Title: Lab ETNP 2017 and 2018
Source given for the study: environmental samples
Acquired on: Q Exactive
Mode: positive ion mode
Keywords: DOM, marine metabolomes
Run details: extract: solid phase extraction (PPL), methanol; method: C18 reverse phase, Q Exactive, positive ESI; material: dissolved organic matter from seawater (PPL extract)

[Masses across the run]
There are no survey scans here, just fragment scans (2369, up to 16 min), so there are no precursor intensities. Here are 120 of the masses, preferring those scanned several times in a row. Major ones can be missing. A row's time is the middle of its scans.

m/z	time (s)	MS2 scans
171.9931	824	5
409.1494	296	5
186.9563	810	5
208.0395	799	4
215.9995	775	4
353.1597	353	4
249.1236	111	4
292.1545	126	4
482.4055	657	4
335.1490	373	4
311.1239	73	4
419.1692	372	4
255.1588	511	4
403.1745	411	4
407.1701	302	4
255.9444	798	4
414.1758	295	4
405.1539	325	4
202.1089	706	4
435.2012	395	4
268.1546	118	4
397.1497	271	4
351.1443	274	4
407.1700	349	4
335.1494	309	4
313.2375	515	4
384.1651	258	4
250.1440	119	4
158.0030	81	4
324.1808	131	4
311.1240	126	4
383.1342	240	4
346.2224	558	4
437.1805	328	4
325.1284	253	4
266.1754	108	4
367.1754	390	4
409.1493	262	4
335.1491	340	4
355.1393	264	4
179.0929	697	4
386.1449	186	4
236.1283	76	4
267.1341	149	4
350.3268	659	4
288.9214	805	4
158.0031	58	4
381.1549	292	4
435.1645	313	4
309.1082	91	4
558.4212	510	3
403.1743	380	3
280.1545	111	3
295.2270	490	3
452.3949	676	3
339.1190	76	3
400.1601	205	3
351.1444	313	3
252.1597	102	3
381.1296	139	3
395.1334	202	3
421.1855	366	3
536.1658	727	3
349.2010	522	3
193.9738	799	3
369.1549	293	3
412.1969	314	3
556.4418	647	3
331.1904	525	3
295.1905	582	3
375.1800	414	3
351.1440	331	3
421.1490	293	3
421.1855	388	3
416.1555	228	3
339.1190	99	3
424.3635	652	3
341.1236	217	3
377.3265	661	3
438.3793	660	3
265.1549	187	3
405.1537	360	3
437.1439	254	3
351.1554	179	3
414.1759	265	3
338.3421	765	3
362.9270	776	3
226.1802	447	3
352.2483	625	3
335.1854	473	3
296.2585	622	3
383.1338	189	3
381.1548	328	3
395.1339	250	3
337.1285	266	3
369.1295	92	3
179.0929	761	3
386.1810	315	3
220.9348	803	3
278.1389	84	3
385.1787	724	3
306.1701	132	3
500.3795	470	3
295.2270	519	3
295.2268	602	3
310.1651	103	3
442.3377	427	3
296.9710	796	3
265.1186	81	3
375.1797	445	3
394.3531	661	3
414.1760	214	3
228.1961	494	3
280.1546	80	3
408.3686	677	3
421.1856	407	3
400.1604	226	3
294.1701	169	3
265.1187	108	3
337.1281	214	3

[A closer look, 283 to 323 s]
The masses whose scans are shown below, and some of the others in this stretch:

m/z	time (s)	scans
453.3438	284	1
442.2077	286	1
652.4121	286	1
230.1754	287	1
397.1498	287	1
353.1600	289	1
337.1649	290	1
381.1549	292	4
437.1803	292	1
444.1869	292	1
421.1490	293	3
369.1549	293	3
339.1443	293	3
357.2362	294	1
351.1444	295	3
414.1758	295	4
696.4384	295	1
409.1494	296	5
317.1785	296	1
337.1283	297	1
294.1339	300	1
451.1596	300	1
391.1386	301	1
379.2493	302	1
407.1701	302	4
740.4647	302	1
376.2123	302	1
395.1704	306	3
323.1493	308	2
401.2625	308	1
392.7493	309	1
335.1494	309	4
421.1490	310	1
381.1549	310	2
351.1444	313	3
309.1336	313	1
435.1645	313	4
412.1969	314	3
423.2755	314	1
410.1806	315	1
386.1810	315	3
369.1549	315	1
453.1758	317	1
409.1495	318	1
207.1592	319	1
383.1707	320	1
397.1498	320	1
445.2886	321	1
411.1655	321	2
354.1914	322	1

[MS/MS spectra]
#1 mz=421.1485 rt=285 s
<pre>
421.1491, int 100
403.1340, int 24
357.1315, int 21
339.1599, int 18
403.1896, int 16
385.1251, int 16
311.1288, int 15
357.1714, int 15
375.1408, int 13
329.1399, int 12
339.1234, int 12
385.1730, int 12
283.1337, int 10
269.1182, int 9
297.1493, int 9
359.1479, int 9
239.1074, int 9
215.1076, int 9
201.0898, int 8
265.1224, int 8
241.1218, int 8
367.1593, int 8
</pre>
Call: Ion formula probably C21H25O9+. A better scan would help confirm this. (p = 0.77)

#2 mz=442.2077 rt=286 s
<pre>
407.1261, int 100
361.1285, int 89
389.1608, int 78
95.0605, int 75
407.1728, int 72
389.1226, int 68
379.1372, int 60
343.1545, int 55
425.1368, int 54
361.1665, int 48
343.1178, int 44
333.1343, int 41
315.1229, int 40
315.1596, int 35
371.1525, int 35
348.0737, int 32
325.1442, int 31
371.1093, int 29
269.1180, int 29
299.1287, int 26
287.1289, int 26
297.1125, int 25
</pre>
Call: C21H32NO9+; most likely C21H28O9 as [M+NH4]+. No structure assigned.

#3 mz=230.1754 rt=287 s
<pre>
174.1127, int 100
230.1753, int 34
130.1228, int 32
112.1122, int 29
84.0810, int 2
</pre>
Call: Fragment formulas: 174.1127 C8H16NO3+, 130.1228 C7H16NO+. Likely Icaridin, CCC(C)OC(=O)N1CCCCC1CCO (C12H23NO3, [M+H]+). (p = 0.81).
Ranked candidates for C12H23NO3 [M+H]+:
Icaridin, CCC(C)OC(=O)N1CCCCC1CCO, p=0.81
not listed, p=0.19

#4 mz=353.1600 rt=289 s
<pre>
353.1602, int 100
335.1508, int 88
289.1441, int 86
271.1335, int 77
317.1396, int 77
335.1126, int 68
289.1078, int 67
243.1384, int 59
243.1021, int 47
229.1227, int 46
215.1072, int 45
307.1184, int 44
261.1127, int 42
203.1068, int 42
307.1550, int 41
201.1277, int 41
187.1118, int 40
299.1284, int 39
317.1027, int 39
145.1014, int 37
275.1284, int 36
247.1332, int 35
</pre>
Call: C18H25O7+; most likely C18H24O7 as [M+H]+. No structure assigned. (p = 0.88).
Ranked candidates for C18H24O7 [M+H]+:
CC1C(=O)OC2CC34C5CC(C(C)(C)C)C3C(O)OC4(C(=O)O5)C21O, p=0.09
CC(O)C1OC(=O)CC2C1CC1OC(=O)C3(C)C(O)C4OC4C2(C)C13 (in silico), p=0.08
not listed, p=0.83

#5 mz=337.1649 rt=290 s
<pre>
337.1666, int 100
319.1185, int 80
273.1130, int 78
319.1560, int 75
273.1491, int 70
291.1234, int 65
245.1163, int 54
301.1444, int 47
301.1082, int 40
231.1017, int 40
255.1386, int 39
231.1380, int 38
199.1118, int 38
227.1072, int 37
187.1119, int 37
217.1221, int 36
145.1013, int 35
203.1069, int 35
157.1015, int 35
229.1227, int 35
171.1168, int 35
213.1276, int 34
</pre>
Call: C18H25O6+; most likely C18H24O6 as [M+H]+. No structure assigned. (p = 0.93)

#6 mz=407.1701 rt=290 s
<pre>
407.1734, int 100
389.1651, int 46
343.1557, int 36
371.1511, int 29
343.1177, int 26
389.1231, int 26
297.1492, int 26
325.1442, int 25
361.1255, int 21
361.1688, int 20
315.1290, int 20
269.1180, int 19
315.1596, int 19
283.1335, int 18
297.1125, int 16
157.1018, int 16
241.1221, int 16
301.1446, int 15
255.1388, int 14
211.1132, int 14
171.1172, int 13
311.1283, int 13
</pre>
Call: Fragments with one fitting formula: 171.1172 C13H15+, 157.1018 C12H13+.

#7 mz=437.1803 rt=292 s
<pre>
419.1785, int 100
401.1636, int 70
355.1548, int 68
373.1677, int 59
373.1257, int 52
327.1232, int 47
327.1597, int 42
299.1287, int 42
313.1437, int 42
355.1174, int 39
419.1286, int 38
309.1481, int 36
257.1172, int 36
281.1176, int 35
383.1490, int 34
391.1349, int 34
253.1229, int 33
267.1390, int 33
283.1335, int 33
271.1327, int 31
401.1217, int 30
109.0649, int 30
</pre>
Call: Assigned ions: 355.1548 C21H23O5+, 327.1597 C20H23O4+, 327.1232 C19H19O5+. C22H29O9+; most likely C22H28O9 as [M+H]+. No structure assigned. (p = 0.84)

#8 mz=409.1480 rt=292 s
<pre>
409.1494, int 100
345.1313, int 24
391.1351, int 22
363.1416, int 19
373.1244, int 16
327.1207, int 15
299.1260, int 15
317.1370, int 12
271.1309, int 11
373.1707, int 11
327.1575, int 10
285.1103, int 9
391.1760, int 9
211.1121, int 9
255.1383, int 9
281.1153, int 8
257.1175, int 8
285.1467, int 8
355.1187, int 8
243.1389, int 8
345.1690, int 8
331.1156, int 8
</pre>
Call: Ion formula probably C20H25O9+. A better scan would help confirm this.

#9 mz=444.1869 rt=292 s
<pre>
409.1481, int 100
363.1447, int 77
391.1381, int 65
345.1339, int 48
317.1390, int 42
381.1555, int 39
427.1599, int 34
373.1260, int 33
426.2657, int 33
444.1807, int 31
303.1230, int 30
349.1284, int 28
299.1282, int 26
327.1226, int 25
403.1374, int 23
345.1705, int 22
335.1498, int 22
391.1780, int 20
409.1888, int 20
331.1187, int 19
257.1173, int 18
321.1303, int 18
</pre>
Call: C20H30NO10+; most likely C20H26O10 as [M+NH4]+. No structure assigned. (p = 0.95)

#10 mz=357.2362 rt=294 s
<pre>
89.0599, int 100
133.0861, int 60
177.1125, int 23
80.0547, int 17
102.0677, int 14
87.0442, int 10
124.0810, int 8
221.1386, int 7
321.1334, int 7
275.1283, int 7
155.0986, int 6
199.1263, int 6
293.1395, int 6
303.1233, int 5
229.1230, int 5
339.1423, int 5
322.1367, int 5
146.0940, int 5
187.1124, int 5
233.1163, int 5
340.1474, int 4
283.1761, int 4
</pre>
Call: Fragments with one fitting formula: 133.0861 C6H13O3+, 89.0599 C4H9O2+, 87.0442 C4H7O2+.

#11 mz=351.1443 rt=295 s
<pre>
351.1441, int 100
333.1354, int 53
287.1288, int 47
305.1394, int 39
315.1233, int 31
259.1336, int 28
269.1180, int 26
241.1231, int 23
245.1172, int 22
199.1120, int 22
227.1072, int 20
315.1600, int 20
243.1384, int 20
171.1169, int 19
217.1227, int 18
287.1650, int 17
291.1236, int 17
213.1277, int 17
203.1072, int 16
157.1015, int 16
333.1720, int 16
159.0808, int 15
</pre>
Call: Peaks explained: 305.1394 C17H21O5+, 287.1288 C17H19O4+. C18H23O7+; most likely C18H22O7 as [M+H]+. No structure assigned. (p = 0.89)

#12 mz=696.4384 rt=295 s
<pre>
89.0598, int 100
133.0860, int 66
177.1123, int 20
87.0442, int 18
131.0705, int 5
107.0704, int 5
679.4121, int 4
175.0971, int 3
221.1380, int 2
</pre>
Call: Likely HO-PEG15-OH, OCCOCCOCCOCCOCCOCCOCCOCCOCCOCCOCCOCCOCCOCCOCCO (C30H62O16, [M+NH4]+). (p = 0.89). Likely class: Organooxygen compounds.
Ranked candidates for C30H62O16 [M+NH4]+:
HO-PEG15-OH, OCCOCCOCCOCCOCCOCCOCCOCCOCCOCCOCCOCCOCCOCCOCCO, p=0.89
not listed, p=0.11

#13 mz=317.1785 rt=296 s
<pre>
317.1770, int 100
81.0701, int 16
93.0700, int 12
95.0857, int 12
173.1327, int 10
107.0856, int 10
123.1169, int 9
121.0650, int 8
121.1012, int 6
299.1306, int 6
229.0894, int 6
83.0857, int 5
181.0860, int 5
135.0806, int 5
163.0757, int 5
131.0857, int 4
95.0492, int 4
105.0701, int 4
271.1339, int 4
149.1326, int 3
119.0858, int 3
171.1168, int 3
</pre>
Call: Ranked ion formulas (unconfirmed): C16H29O4S+, score 0.37. Fragments with one fitting formula: 173.1327 C13H17+, 107.0856 C8H11+, 95.0857 C7H11+, 93.0700 C7H9+, 81.0701 C6H9+.

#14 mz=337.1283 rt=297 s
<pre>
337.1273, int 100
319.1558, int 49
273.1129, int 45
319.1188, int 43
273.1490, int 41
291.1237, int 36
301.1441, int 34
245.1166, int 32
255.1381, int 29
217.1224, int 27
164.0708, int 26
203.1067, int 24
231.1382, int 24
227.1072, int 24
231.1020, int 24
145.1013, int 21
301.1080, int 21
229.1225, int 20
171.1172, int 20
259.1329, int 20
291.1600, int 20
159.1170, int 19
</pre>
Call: The ion is C17H21O7+. (p = 0.98)

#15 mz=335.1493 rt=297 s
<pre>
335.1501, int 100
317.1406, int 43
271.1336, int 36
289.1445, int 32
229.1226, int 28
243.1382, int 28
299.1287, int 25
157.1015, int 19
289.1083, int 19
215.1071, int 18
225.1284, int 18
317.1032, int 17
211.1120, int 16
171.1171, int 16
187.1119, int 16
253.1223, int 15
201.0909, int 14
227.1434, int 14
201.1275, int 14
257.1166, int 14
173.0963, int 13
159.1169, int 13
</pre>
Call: C18H23O6+; most likely C18H22O6 as [M+H]+. No structure assigned. (p = 0.88)

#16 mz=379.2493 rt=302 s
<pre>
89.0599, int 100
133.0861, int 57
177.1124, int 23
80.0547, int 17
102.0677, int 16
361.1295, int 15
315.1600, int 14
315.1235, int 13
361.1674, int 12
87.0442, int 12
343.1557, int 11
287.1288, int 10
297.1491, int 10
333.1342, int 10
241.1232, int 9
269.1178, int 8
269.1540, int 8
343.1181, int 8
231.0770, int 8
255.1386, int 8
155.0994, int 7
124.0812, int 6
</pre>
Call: Ion formula probably C22H35O5+. (p = 0.76)

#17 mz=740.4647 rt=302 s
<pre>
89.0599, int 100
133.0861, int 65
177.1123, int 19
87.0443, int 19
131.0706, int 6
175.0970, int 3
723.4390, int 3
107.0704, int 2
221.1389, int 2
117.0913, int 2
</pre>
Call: Likely HO-PEG16-OH, OCCOCCOCCOCCOCCOCCOCCOCCOCCOCCOCCOCCOCCOCCOCCOCCO (C32H66O17, [M+NH4]+). (p = 0.84). Likely class: Organooxygen compounds.
Ranked candidates for C32H66O17 [M+NH4]+:
HO-PEG16-OH, OCCOCCOCCOCCOCCOCCOCCOCCOCCOCCOCCOCCOCCOCCOCCOCCO, p=0.84
not listed, p=0.16

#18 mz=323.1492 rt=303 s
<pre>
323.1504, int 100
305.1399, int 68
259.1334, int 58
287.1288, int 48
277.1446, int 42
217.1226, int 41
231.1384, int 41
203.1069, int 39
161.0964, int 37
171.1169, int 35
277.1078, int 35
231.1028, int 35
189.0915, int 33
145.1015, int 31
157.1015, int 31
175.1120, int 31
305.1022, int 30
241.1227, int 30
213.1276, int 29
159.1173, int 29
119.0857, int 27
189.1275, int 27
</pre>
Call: Peaks explained: 287.1288 C17H19O4+, 277.1446 C16H21O4+, 259.1334 C16H19O3+. C17H23O6+; most likely C17H22O6 as [M+H]+. No structure assigned. (p = 0.84).
Ranked candidates for C17H22O6 [M+H]+:
CC1CCC23C4C(=O)OC2(OC2OC(=O)C4C2(C)C3(C)C)C1O, p=0.07
Cochliospicin A, CCC1(C)C(=O)C2=C(C(=O)C13CC(O)C(=O)O3)C(C)C(C)OC2, p=0.03
not listed, p=0.90

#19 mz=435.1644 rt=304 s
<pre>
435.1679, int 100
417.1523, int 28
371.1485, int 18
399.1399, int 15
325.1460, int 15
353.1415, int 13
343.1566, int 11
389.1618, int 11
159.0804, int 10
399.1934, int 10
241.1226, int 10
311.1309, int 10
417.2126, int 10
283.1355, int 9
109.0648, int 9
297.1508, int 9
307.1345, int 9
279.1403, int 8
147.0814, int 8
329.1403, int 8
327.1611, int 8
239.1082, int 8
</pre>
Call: The ion is C22H27O9+. A better scan would help confirm this.

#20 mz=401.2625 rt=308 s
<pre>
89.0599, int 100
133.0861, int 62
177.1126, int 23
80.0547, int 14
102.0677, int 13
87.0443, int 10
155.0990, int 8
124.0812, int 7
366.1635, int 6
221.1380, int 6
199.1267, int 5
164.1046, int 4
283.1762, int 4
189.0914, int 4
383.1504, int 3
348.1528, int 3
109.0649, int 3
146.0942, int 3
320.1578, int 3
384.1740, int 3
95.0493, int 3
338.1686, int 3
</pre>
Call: Fragments with one fitting formula: 133.0861 C6H13O3+, 89.0599 C4H9O2+, 87.0443 C4H7O2+.

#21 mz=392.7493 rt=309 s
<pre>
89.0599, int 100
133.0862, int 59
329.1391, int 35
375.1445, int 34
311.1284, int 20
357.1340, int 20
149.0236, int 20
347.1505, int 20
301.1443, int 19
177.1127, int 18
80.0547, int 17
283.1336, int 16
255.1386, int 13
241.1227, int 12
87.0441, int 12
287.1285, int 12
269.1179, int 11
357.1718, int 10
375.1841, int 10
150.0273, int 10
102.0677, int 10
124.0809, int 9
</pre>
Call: Fragments with one fitting formula: 133.0862 C6H13O3+, 89.0599 C4H9O2+, 87.0441 C4H7O2+.

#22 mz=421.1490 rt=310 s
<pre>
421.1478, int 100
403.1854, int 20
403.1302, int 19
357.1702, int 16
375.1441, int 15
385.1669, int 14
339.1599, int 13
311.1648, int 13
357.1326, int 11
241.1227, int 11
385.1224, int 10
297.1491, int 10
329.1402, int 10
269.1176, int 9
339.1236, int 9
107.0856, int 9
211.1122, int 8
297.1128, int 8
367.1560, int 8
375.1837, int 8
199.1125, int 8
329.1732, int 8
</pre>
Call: The ion is C21H25O9+. (p = 0.92)

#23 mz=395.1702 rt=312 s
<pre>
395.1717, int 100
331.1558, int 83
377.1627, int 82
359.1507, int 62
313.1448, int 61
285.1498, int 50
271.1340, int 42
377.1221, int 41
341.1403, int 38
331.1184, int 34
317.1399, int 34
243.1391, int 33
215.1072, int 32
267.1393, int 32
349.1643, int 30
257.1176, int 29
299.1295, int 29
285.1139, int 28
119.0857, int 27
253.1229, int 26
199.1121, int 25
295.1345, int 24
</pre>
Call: Assigned ions: 349.1643 C19H25O6+, 331.1184 C18H19O6+, 313.1448 C19H21O4+, 271.1340 C17H19O3+, 243.1391 C16H19O2+, 215.1072 C14H15O2+. C20H27O8+; most likely C20H26O8 as [M+H]+. No structure assigned. (p = 0.96)

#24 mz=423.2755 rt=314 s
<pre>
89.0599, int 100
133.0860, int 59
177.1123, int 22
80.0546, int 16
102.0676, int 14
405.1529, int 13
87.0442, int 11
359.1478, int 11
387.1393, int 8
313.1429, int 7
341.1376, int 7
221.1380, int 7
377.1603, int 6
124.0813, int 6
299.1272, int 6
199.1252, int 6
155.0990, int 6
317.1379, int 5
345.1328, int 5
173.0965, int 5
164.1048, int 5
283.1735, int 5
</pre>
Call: Fragments with one fitting formula: 133.0860 C6H13O3+, 89.0599 C4H9O2+, 87.0442 C4H7O2+.

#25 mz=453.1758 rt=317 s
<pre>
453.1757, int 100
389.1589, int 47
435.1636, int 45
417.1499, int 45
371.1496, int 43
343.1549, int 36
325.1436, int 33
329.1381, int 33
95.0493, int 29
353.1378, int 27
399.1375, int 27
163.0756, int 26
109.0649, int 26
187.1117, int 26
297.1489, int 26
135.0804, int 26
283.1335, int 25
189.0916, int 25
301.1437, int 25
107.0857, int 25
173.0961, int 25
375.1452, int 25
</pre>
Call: C22H29O10+; most likely C22H28O10 as [M+H]+. No structure assigned. (p = 0.89)

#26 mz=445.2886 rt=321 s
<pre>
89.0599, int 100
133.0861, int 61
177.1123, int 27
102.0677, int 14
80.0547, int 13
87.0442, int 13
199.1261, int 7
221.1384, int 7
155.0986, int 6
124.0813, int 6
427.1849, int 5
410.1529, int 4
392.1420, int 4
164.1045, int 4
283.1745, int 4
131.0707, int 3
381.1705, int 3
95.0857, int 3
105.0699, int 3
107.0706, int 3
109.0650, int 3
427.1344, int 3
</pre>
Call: Fragments with one fitting formula: 133.0861 C6H13O3+, 89.0599 C4H9O2+, 87.0442 C4H7O2+.

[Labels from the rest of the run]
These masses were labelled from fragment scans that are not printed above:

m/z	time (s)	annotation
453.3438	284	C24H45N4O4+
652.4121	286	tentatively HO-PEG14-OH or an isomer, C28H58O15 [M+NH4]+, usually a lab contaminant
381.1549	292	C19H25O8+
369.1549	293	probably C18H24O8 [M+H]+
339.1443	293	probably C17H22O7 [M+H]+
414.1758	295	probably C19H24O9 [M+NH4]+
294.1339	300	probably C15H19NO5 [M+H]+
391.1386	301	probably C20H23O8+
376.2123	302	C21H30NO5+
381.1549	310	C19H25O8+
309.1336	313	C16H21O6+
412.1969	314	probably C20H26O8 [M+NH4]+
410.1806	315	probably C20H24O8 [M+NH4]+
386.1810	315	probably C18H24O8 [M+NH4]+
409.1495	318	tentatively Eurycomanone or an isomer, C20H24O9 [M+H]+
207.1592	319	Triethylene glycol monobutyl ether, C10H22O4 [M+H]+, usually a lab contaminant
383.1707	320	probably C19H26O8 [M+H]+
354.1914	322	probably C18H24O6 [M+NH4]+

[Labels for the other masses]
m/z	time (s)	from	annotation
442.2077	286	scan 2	probably C21H28O9 [M+NH4]+
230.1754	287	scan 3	likely Icaridin, C12H23NO3 [M+H]+
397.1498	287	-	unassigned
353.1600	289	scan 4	probably C18H24O7 [M+H]+
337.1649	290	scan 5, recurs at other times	probably C18H24O6 [M+H]+ (perhaps background, or a peak's tail)
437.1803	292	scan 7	probably C22H28O9 [M+H]+
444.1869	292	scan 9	probably C20H26O10 [M+NH4]+
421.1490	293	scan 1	tentatively C21H25O9+
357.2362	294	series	probably an ethoxylated polymer, one of a series 44.026 Da apart in neutral mass
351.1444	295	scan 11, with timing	probably [M+H-H2O]+ of the molecule that gives 369.1549 (C18H24O8)
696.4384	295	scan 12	likely HO-PEG15-OH, C30H62O16 [M+NH4]+, usually a lab contaminant
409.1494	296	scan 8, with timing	probably [M+H-H2O]+ of the molecule that gives 444.1869 (C20H26O10)
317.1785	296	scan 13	unassigned
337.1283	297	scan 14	C17H21O7+
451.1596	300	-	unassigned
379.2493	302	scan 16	tentatively C22H35O5+, in a PEG-type series, so probably a contaminant
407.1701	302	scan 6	unassigned
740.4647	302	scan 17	likely HO-PEG16-OH, C32H66O17 [M+NH4]+, usually a lab contaminant
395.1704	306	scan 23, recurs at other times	probably C20H26O8 [M+H]+ (perhaps background, or a peak's tail)
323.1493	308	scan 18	probably C17H22O6 [M+H]+
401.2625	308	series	probably an ethoxylated polymer, one of a series 44.026 Da apart in neutral mass
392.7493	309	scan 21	unassigned
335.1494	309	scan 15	probably C18H22O6 [M+H]+
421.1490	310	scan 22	C21H25O9+
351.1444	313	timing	probably [M+H-H2O]+ of the molecule that gives 386.1810 (C18H24O8)
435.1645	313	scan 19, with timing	probably [M+H-H2O]+ of the molecule that gives 453.1758 (C22H28O10)
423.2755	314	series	probably an ethoxylated polymer, one of a series 44.026 Da apart in neutral mass
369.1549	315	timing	probably [M+H]+ of the molecule that gives 386.1810 (C18H24O8)
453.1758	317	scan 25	probably C22H28O10 [M+H]+
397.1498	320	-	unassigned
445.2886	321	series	probably an ethoxylated polymer, one of a series 44.026 Da apart in neutral mass
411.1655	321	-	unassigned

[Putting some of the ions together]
- At 292 s, 2 masses probably come from one molecule, C20H26O10: 444.1869 [M+NH4]+ and 409.1494 [M+H-H2O]+.
- At 293 s, 2 masses probably come from one molecule, C18H24O8: 369.1549 [M+H]+ and 351.1444 [M+H-H2O]+.
- At 315 s, 3 masses probably come from one molecule, C18H24O8: 386.1810 [M+NH4]+, 369.1549 [M+H]+ and 351.1444 [M+H-H2O]+.
- At 317 s, 2 masses probably come from one molecule, C22H28O10: 453.1758 [M+H]+ and 435.1645 [M+H-H2O]+.